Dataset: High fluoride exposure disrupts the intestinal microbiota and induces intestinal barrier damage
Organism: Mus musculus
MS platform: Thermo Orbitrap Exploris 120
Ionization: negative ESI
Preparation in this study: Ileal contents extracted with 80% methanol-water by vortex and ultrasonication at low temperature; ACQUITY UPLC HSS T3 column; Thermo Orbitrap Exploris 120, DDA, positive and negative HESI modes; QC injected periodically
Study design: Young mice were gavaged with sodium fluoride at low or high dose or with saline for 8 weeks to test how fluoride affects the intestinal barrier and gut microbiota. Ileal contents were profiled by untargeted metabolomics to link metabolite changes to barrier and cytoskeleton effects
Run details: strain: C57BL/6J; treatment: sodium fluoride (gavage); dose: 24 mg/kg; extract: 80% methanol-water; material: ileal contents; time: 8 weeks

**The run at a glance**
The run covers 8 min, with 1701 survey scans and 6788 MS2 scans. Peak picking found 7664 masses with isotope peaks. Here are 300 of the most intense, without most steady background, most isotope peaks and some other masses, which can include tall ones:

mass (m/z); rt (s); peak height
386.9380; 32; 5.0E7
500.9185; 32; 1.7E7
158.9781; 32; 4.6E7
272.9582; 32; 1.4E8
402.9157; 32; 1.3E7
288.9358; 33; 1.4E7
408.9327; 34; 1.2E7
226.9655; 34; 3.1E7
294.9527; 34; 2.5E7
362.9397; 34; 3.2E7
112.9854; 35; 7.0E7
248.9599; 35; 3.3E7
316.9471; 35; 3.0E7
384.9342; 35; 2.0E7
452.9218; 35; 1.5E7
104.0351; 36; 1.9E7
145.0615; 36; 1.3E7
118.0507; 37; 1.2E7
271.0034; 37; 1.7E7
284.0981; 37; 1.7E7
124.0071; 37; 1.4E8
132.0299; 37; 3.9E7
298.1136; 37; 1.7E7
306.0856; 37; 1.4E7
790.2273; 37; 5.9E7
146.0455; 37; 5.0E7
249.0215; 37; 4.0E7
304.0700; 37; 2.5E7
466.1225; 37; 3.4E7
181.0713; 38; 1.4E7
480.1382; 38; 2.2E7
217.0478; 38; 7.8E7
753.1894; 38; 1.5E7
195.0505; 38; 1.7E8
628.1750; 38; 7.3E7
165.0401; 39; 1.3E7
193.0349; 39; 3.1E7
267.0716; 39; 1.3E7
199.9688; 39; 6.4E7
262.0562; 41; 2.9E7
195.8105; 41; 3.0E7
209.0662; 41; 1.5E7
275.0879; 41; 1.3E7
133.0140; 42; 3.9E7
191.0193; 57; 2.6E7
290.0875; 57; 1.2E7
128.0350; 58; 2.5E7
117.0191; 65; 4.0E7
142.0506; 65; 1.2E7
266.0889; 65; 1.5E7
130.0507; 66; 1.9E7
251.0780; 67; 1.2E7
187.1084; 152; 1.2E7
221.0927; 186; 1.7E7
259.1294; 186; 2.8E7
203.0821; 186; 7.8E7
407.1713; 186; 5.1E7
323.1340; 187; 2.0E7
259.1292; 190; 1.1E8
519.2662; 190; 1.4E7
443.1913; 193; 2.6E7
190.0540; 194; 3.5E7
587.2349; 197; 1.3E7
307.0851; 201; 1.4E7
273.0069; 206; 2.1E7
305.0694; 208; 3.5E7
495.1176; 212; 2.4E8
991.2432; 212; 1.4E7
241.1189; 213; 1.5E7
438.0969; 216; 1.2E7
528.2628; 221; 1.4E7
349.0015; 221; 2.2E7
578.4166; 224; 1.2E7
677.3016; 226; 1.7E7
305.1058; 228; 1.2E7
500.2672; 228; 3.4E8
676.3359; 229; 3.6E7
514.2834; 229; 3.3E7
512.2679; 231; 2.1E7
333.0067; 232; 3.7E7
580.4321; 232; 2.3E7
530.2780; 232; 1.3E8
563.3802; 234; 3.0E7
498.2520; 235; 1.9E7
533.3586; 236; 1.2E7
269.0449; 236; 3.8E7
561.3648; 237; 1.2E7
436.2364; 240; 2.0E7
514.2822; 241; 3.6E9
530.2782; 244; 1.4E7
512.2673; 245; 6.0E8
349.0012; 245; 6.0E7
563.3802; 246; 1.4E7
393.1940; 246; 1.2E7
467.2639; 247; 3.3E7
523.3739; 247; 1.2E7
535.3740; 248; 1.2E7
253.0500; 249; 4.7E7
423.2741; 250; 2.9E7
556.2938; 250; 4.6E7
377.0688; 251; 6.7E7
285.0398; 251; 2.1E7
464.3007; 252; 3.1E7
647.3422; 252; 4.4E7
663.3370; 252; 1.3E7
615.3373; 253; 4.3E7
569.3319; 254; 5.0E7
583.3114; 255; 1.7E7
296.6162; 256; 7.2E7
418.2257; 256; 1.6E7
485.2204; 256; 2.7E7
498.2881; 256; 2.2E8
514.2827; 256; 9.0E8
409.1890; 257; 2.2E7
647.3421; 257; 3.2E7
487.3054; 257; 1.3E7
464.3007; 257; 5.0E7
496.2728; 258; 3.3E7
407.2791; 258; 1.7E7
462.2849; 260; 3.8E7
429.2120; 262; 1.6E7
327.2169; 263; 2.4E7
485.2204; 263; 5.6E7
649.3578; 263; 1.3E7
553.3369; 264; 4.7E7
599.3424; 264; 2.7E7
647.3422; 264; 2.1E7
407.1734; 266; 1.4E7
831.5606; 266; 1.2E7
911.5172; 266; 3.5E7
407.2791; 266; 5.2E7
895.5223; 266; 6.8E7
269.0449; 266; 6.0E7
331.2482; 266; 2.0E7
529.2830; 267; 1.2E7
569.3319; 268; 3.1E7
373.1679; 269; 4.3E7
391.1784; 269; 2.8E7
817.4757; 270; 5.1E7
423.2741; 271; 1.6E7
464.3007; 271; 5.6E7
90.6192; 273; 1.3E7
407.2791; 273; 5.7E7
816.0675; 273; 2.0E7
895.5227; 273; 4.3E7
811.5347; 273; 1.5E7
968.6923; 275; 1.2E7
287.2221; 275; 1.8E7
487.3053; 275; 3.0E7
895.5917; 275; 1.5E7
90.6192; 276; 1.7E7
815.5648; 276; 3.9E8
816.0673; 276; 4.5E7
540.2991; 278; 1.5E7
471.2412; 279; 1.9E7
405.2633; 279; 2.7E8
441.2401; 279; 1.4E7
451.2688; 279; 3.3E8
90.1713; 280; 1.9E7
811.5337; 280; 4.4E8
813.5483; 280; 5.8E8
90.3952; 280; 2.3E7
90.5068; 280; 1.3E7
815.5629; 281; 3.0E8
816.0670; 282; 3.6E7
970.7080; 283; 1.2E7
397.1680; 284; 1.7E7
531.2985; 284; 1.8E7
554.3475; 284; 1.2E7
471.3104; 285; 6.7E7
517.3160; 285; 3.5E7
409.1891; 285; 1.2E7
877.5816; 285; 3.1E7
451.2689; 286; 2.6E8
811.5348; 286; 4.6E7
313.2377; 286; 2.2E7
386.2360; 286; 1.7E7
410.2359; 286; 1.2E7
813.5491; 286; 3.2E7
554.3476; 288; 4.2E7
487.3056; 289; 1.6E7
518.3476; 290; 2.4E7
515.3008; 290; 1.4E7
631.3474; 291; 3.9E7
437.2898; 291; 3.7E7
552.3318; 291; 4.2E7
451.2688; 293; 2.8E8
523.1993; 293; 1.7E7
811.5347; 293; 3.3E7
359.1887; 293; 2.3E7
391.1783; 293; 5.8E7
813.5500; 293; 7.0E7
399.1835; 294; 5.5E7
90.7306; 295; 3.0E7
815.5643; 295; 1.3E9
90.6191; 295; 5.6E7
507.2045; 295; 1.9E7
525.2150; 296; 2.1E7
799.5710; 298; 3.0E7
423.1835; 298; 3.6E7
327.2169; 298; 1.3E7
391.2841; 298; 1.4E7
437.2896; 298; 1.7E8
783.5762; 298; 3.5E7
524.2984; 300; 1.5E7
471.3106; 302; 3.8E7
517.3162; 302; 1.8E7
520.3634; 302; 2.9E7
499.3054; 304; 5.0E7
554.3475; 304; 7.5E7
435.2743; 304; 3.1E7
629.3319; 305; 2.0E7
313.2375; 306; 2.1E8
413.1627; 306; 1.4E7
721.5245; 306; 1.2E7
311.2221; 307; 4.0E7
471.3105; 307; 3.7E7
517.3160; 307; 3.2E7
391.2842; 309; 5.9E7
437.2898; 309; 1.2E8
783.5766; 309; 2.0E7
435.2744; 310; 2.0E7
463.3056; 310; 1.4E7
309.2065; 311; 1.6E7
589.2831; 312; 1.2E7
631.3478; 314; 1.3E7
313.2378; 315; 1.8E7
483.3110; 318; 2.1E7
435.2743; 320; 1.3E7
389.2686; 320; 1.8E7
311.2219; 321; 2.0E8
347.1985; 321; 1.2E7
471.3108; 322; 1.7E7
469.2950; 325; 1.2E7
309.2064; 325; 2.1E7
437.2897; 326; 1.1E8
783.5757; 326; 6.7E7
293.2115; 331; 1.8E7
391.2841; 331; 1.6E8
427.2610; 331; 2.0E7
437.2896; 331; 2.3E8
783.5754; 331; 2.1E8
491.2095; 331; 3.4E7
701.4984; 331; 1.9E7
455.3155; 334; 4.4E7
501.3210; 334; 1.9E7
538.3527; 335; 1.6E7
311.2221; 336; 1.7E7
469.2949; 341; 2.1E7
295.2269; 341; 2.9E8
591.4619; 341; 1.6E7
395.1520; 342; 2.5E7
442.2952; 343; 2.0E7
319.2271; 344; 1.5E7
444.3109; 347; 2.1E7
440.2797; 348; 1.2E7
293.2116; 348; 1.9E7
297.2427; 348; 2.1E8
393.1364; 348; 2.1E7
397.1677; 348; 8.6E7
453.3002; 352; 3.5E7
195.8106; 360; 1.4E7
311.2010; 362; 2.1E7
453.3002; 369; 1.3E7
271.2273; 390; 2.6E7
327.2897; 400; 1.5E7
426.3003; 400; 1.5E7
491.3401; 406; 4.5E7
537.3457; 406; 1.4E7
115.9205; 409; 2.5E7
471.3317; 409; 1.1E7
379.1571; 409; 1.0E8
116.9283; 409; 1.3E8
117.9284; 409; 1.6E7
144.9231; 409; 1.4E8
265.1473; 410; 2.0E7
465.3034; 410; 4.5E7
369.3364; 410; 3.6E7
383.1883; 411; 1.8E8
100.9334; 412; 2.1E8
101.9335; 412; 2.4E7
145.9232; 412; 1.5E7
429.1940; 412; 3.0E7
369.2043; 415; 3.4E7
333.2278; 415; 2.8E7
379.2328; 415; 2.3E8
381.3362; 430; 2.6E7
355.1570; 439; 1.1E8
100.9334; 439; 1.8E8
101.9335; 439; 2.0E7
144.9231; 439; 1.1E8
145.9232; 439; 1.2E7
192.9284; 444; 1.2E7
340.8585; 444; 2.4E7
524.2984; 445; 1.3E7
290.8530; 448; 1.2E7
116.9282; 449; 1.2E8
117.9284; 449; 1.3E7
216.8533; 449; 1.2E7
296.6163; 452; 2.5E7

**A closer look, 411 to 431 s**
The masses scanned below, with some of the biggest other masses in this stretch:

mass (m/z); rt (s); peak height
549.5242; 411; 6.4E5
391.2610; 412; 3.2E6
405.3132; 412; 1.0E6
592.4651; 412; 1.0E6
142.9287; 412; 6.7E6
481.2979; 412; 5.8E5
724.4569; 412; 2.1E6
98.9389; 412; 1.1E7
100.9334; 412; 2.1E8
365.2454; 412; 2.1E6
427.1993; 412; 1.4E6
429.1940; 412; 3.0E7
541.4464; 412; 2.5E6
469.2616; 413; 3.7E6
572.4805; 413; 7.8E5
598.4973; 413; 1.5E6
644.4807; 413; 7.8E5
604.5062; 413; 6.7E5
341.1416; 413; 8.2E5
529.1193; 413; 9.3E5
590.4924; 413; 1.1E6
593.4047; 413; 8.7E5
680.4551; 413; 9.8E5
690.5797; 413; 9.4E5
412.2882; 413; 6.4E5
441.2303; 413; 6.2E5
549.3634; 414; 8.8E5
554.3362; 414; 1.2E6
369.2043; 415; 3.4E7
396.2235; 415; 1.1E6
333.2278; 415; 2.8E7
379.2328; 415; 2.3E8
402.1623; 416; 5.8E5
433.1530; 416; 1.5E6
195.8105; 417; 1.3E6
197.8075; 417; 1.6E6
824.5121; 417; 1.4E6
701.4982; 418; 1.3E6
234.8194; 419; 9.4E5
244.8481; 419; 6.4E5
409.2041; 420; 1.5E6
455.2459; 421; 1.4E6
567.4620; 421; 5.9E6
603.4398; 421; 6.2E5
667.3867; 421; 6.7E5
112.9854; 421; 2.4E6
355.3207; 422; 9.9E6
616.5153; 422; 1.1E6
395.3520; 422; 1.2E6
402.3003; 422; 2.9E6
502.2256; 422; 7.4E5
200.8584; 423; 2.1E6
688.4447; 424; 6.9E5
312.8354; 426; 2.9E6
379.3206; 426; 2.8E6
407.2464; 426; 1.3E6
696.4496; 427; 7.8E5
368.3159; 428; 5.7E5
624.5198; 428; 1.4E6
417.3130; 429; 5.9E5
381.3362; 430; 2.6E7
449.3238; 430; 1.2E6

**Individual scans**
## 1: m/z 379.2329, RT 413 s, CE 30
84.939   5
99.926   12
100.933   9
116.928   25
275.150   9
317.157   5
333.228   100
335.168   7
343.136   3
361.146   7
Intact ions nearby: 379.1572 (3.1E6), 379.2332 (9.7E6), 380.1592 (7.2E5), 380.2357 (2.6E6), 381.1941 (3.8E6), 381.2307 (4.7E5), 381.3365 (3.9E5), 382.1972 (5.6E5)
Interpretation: Ion formula probably C18H35O8-. Another ion of the same compound would help confirm this.
Fragment ions:
  275.150: C13H23O6- loss of C5H12O2
  333.228: C17H33O6- loss of CH2O2

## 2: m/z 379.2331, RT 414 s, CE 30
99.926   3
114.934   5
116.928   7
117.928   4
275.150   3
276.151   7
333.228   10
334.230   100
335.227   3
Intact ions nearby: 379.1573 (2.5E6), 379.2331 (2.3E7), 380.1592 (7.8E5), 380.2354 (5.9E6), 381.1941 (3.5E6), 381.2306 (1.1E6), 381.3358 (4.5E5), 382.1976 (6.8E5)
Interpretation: Ion formula probably C18H35O8-. Another ion of the same compound would help confirm this. Some main peaks are unassigned, so the spectrum may be mixed.

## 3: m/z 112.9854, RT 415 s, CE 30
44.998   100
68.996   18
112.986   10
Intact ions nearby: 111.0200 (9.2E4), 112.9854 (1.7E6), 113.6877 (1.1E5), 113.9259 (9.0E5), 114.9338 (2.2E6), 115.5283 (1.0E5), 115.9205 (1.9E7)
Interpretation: Ion formula probably C2F3O2-. Some main peaks are unassigned, so the spectrum may be mixed.

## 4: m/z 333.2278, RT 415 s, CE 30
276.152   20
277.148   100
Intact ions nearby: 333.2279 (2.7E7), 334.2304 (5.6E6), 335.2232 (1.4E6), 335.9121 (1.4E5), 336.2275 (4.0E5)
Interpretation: Appears at about the same time as scan 1, and the two masses fit one molecule, C17H34O6, as [M+HCOO]- there and [M-H]- here. So this ion is probably C17H33O6-.

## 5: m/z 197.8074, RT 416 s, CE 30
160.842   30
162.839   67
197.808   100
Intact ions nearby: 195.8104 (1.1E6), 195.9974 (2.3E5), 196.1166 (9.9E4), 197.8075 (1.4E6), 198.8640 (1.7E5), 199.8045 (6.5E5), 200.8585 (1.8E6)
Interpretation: Reads as inorganic or metal-containing ion.

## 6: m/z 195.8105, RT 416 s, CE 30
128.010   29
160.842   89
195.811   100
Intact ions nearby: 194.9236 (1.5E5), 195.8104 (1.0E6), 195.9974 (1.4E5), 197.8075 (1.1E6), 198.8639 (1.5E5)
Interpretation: Reads as inorganic or metal-containing ion. This scan alone may not settle the call.

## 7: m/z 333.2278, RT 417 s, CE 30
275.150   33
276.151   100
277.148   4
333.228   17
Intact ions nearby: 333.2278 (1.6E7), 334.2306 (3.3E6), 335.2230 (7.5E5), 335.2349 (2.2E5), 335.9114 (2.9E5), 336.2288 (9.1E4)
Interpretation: Elutes with scan 1, and together they fit one molecule, C17H34O6, as [M+HCOO]- there and [M-H]- here. So this ion is probably C17H33O6-.

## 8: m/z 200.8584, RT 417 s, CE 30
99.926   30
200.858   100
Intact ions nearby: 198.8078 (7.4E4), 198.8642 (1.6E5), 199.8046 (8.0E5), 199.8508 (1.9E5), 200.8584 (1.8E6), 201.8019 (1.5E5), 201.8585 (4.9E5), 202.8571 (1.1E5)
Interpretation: Reads as inorganic or metal-containing ion.

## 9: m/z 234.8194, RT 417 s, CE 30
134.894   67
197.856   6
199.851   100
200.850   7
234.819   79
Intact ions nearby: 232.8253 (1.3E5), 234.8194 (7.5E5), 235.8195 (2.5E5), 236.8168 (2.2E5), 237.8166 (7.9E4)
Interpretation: Reads as inorganic or metal-containing ion.

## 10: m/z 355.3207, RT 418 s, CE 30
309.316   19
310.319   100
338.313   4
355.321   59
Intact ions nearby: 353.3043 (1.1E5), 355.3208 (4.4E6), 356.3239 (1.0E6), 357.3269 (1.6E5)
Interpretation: Ion formula probably C22H43O3-. Some main peaks are unassigned, so the spectrum may be mixed.

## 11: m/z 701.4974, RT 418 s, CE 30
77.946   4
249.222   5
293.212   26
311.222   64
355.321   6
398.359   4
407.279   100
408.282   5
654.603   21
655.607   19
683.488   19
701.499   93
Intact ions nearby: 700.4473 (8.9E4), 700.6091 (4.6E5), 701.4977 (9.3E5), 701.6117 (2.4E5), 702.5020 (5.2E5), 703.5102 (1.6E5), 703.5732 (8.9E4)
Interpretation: Ion formula probably C42H69O8-.
Fragment ions:
  249.222: C17H29O-
  293.212: C18H29O3-
  311.222: C18H31O4-
  355.321: C22H43O3-
  407.279: C24H39O5-
  683.488: C42H67O7- loss of H2O
  701.499: C42H69O8- precursor

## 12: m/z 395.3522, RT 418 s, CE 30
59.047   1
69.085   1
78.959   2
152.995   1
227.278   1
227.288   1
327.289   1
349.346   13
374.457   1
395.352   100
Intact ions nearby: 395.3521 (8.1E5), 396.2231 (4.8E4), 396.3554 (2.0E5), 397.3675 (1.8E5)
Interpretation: Composition C25H47O3-; not identified further. This scan alone may not settle the call.
Fragment ions:
  327.289: C20H39O3- loss of C5H8
  349.346: C24H45O- loss of CH2O2
  395.352: C25H47O3- precursor

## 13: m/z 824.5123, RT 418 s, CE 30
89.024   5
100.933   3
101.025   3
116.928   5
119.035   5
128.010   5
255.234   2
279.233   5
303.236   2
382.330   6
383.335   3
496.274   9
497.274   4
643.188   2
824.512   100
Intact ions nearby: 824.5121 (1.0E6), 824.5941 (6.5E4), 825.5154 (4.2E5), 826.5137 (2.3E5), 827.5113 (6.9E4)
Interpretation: Fragments with one fitting formula: 119.035 C4H7O4-, 89.024 C3H5O3-.

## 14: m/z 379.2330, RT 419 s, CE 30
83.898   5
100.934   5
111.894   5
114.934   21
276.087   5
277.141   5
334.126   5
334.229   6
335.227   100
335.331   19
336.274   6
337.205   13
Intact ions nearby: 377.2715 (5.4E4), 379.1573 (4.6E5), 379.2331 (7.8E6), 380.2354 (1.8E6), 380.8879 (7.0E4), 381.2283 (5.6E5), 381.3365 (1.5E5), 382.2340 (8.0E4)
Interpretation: Ion formula probably C18H35O8-. Another ion of the same compound would help confirm this. Some main peaks are unassigned, so the spectrum may be mixed.

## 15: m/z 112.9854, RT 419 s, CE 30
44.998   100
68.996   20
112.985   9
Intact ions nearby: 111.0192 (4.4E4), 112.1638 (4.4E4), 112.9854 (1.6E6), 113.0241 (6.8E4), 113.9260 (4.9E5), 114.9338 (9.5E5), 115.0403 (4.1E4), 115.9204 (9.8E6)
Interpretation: Composition C2H2NaO4-; not identified further. Another ion of the same compound would help confirm this.
Fragment ions:
  44.998: CHO2- loss of CHNaO2
  68.996: CH2NaO2- loss of CO2
  112.985: C2H2NaO4- precursor

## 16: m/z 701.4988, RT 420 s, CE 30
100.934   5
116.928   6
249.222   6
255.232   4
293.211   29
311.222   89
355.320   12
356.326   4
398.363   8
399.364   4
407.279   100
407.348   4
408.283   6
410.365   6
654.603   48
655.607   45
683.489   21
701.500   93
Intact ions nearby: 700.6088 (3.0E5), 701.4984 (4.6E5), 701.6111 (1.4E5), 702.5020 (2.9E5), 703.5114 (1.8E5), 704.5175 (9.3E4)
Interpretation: C42H69O8-; most likely C42H70O8 as [M-H]-. No structure assigned.
Fragment ions:
  249.222: C17H29O-
  293.211: C18H29O3-
  311.222: C18H31O4-
  407.279: C24H39O5-
  683.489: C42H67O7- loss of H2O
  701.500: C42H69O8- precursor
Structure candidates for C42H70O8 [M-H]-, most likely first:
  CC(CCC(=O)O)C1CCC2C3C(O)CC4CC(OC(=O)CCCCCCCC=CCCCCCCCC(=O)O)CCC4(C)C3CC(O)C12C (in silico), p=16%
  other, p=84%

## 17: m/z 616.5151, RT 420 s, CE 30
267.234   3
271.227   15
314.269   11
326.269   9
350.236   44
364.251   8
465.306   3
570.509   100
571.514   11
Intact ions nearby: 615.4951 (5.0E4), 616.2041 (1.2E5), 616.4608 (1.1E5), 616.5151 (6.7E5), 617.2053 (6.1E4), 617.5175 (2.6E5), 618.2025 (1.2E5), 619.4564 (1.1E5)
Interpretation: Composition C35H70NO7-; not identified further.
Fragment ions:
  271.227: C16H31O3-
  314.269: C18H36NO3-
  326.269: C19H36NO3-
  570.509: C34H68NO5- loss of CH2O2

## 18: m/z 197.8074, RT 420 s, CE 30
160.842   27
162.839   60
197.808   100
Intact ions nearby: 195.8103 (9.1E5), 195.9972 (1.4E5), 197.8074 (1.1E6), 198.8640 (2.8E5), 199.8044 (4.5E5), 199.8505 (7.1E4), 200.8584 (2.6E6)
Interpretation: Reads as inorganic or metal-containing ion.

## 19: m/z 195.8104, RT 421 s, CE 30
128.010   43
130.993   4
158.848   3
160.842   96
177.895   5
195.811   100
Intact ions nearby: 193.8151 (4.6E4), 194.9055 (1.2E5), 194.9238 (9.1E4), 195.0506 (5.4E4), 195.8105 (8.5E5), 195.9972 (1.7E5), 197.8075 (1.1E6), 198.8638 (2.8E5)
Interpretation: Reads as inorganic or metal-containing ion. This scan alone may not settle the call.

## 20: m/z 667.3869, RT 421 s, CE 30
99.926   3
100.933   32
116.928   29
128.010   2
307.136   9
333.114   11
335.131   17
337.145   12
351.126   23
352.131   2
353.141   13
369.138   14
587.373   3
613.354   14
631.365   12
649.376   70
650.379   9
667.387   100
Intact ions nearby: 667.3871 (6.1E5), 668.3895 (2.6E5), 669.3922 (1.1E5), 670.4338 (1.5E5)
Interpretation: Precursor loses H2O to 649.376, 2 H2O to 631.365, 3 H2O to 613.354.

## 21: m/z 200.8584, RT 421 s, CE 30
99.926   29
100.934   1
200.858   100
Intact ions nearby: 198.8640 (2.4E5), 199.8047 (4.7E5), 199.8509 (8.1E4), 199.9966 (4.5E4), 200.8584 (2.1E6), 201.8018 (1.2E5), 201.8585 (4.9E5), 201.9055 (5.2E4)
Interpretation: Reads as inorganic or metal-containing ion. This scan alone may not settle the call.

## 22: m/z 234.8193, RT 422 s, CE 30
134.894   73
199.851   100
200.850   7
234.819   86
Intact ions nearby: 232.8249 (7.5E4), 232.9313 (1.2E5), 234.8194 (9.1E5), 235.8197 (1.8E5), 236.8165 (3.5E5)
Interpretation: Reads as inorganic or metal-containing ion.

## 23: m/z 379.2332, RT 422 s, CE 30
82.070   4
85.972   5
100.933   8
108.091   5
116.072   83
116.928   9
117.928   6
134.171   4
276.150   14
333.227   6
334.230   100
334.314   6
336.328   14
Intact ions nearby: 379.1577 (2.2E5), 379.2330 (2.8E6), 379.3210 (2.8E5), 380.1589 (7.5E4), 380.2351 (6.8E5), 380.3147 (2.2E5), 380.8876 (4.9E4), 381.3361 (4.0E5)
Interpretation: Ion formula probably C18H35O8-. Another ion of the same compound would help confirm this. Some main peaks are unassigned, so the spectrum may be mixed.

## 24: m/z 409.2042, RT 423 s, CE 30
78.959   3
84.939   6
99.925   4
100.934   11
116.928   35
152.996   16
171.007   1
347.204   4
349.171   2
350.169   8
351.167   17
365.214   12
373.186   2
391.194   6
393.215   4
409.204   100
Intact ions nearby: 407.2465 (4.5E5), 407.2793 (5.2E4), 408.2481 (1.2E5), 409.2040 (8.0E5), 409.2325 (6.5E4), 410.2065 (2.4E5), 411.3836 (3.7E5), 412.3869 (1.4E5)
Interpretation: Precursor loses H2O to 391.194, CO2 to 365.214.

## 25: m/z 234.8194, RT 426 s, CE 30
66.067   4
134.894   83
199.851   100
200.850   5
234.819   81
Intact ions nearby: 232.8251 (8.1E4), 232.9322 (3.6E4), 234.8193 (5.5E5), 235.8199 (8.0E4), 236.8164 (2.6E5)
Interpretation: Reads as inorganic or metal-containing ion.

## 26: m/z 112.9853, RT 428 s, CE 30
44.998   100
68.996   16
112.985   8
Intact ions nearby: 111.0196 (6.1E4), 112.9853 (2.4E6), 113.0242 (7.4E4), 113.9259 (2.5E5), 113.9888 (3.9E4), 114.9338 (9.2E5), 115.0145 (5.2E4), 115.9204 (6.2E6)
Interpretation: Ion formula probably C2F3O2-. Some main peaks are unassigned, so the spectrum may be mixed.

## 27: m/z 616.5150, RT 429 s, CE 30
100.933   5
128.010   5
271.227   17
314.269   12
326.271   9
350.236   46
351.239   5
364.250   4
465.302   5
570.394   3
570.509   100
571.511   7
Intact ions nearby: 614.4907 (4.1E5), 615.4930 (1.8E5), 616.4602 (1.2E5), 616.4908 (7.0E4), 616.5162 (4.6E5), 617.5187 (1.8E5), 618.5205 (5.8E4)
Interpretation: Composition C35H70NO7-; not identified further. Class: Sphingolipids.
Fragment ions:
  271.227: C16H31O3-
  314.269: C18H36NO3-
  570.509: C34H68NO5- loss of CH2O2

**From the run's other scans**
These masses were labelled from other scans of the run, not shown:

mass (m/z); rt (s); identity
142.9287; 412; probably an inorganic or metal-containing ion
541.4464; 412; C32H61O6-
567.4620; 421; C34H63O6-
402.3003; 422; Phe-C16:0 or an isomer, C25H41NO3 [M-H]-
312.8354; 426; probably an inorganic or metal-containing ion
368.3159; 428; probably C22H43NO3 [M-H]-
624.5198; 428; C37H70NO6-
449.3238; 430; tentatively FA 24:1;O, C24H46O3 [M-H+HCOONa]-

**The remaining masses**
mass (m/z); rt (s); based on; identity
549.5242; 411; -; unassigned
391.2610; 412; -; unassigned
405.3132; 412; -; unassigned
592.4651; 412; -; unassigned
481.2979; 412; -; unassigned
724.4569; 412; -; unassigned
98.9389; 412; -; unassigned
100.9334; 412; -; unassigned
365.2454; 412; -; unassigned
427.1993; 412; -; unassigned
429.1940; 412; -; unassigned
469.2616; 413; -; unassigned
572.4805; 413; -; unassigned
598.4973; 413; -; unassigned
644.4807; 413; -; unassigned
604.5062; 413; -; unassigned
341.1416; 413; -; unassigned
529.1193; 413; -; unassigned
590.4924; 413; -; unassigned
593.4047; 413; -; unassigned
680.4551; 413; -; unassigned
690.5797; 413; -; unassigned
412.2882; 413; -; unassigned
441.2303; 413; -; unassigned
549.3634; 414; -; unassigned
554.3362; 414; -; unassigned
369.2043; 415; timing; probably [M+Cl]- of the molecule that gives 379.2328 (tentatively C17H34O6)
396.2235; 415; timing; probably [M+NO3]- of the molecule that gives 379.2328 (tentatively C17H34O6)
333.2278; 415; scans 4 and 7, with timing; probably [M-H]- of the molecule that gives 379.2328 (tentatively C17H34O6)
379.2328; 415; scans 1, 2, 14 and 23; tentatively C18H35O8-, which with 333.2278, 369.2043 and 396.2235 fits [M+HCOO]- of C17H34O6
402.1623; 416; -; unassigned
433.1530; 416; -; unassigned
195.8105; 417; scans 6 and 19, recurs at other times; probably an inorganic or metal-containing ion (perhaps background, or a peak's tail)
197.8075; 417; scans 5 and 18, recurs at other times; probably an inorganic or metal-containing ion (perhaps background, or a peak's tail)
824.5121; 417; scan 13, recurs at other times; unassigned (perhaps background, or a peak's tail)
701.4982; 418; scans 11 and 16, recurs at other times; probably C42H70O8 [M-H]- (perhaps background, or a peak's tail)
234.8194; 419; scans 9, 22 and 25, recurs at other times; probably an inorganic or metal-containing ion (perhaps background, or a peak's tail)
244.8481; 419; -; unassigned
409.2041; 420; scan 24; unassigned
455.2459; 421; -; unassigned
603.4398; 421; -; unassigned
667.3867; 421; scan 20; unassigned
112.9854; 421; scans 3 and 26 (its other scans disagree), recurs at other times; tentatively C2F3O2- (the spectrum may be mixed) (perhaps background, or a peak's tail)
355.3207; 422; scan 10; tentatively C22H43O3- (the spectrum may be mixed)
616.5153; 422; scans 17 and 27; C35H70NO7-
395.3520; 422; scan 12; probably C25H47O3-
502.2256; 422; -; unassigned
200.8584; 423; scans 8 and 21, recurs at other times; probably an inorganic or metal-containing ion (perhaps background, or a peak's tail)
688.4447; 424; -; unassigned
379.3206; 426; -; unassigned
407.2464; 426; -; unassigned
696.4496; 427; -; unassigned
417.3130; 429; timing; probably [M+Cl]- of the molecule that gives 449.3238 (tentatively FA 24:1;O)
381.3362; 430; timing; probably [M-H]- of the molecule that gives 449.3238 (tentatively FA 24:1;O)

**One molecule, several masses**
- At 415 s, 4 masses probably come from one molecule, C17H34O6: 379.2328 [M+HCOO]-, 333.2278 [M-H]-, 369.2043 [M+Cl]- and 396.2235 [M+NO3]-.
- At 430 s, 3 masses probably come from one molecule, tentatively FA 24:1;O (C24H46O3): 449.3238 [M-H+HCOONa]-, 381.3362 [M-H]- and 417.3130 [M+Cl]-.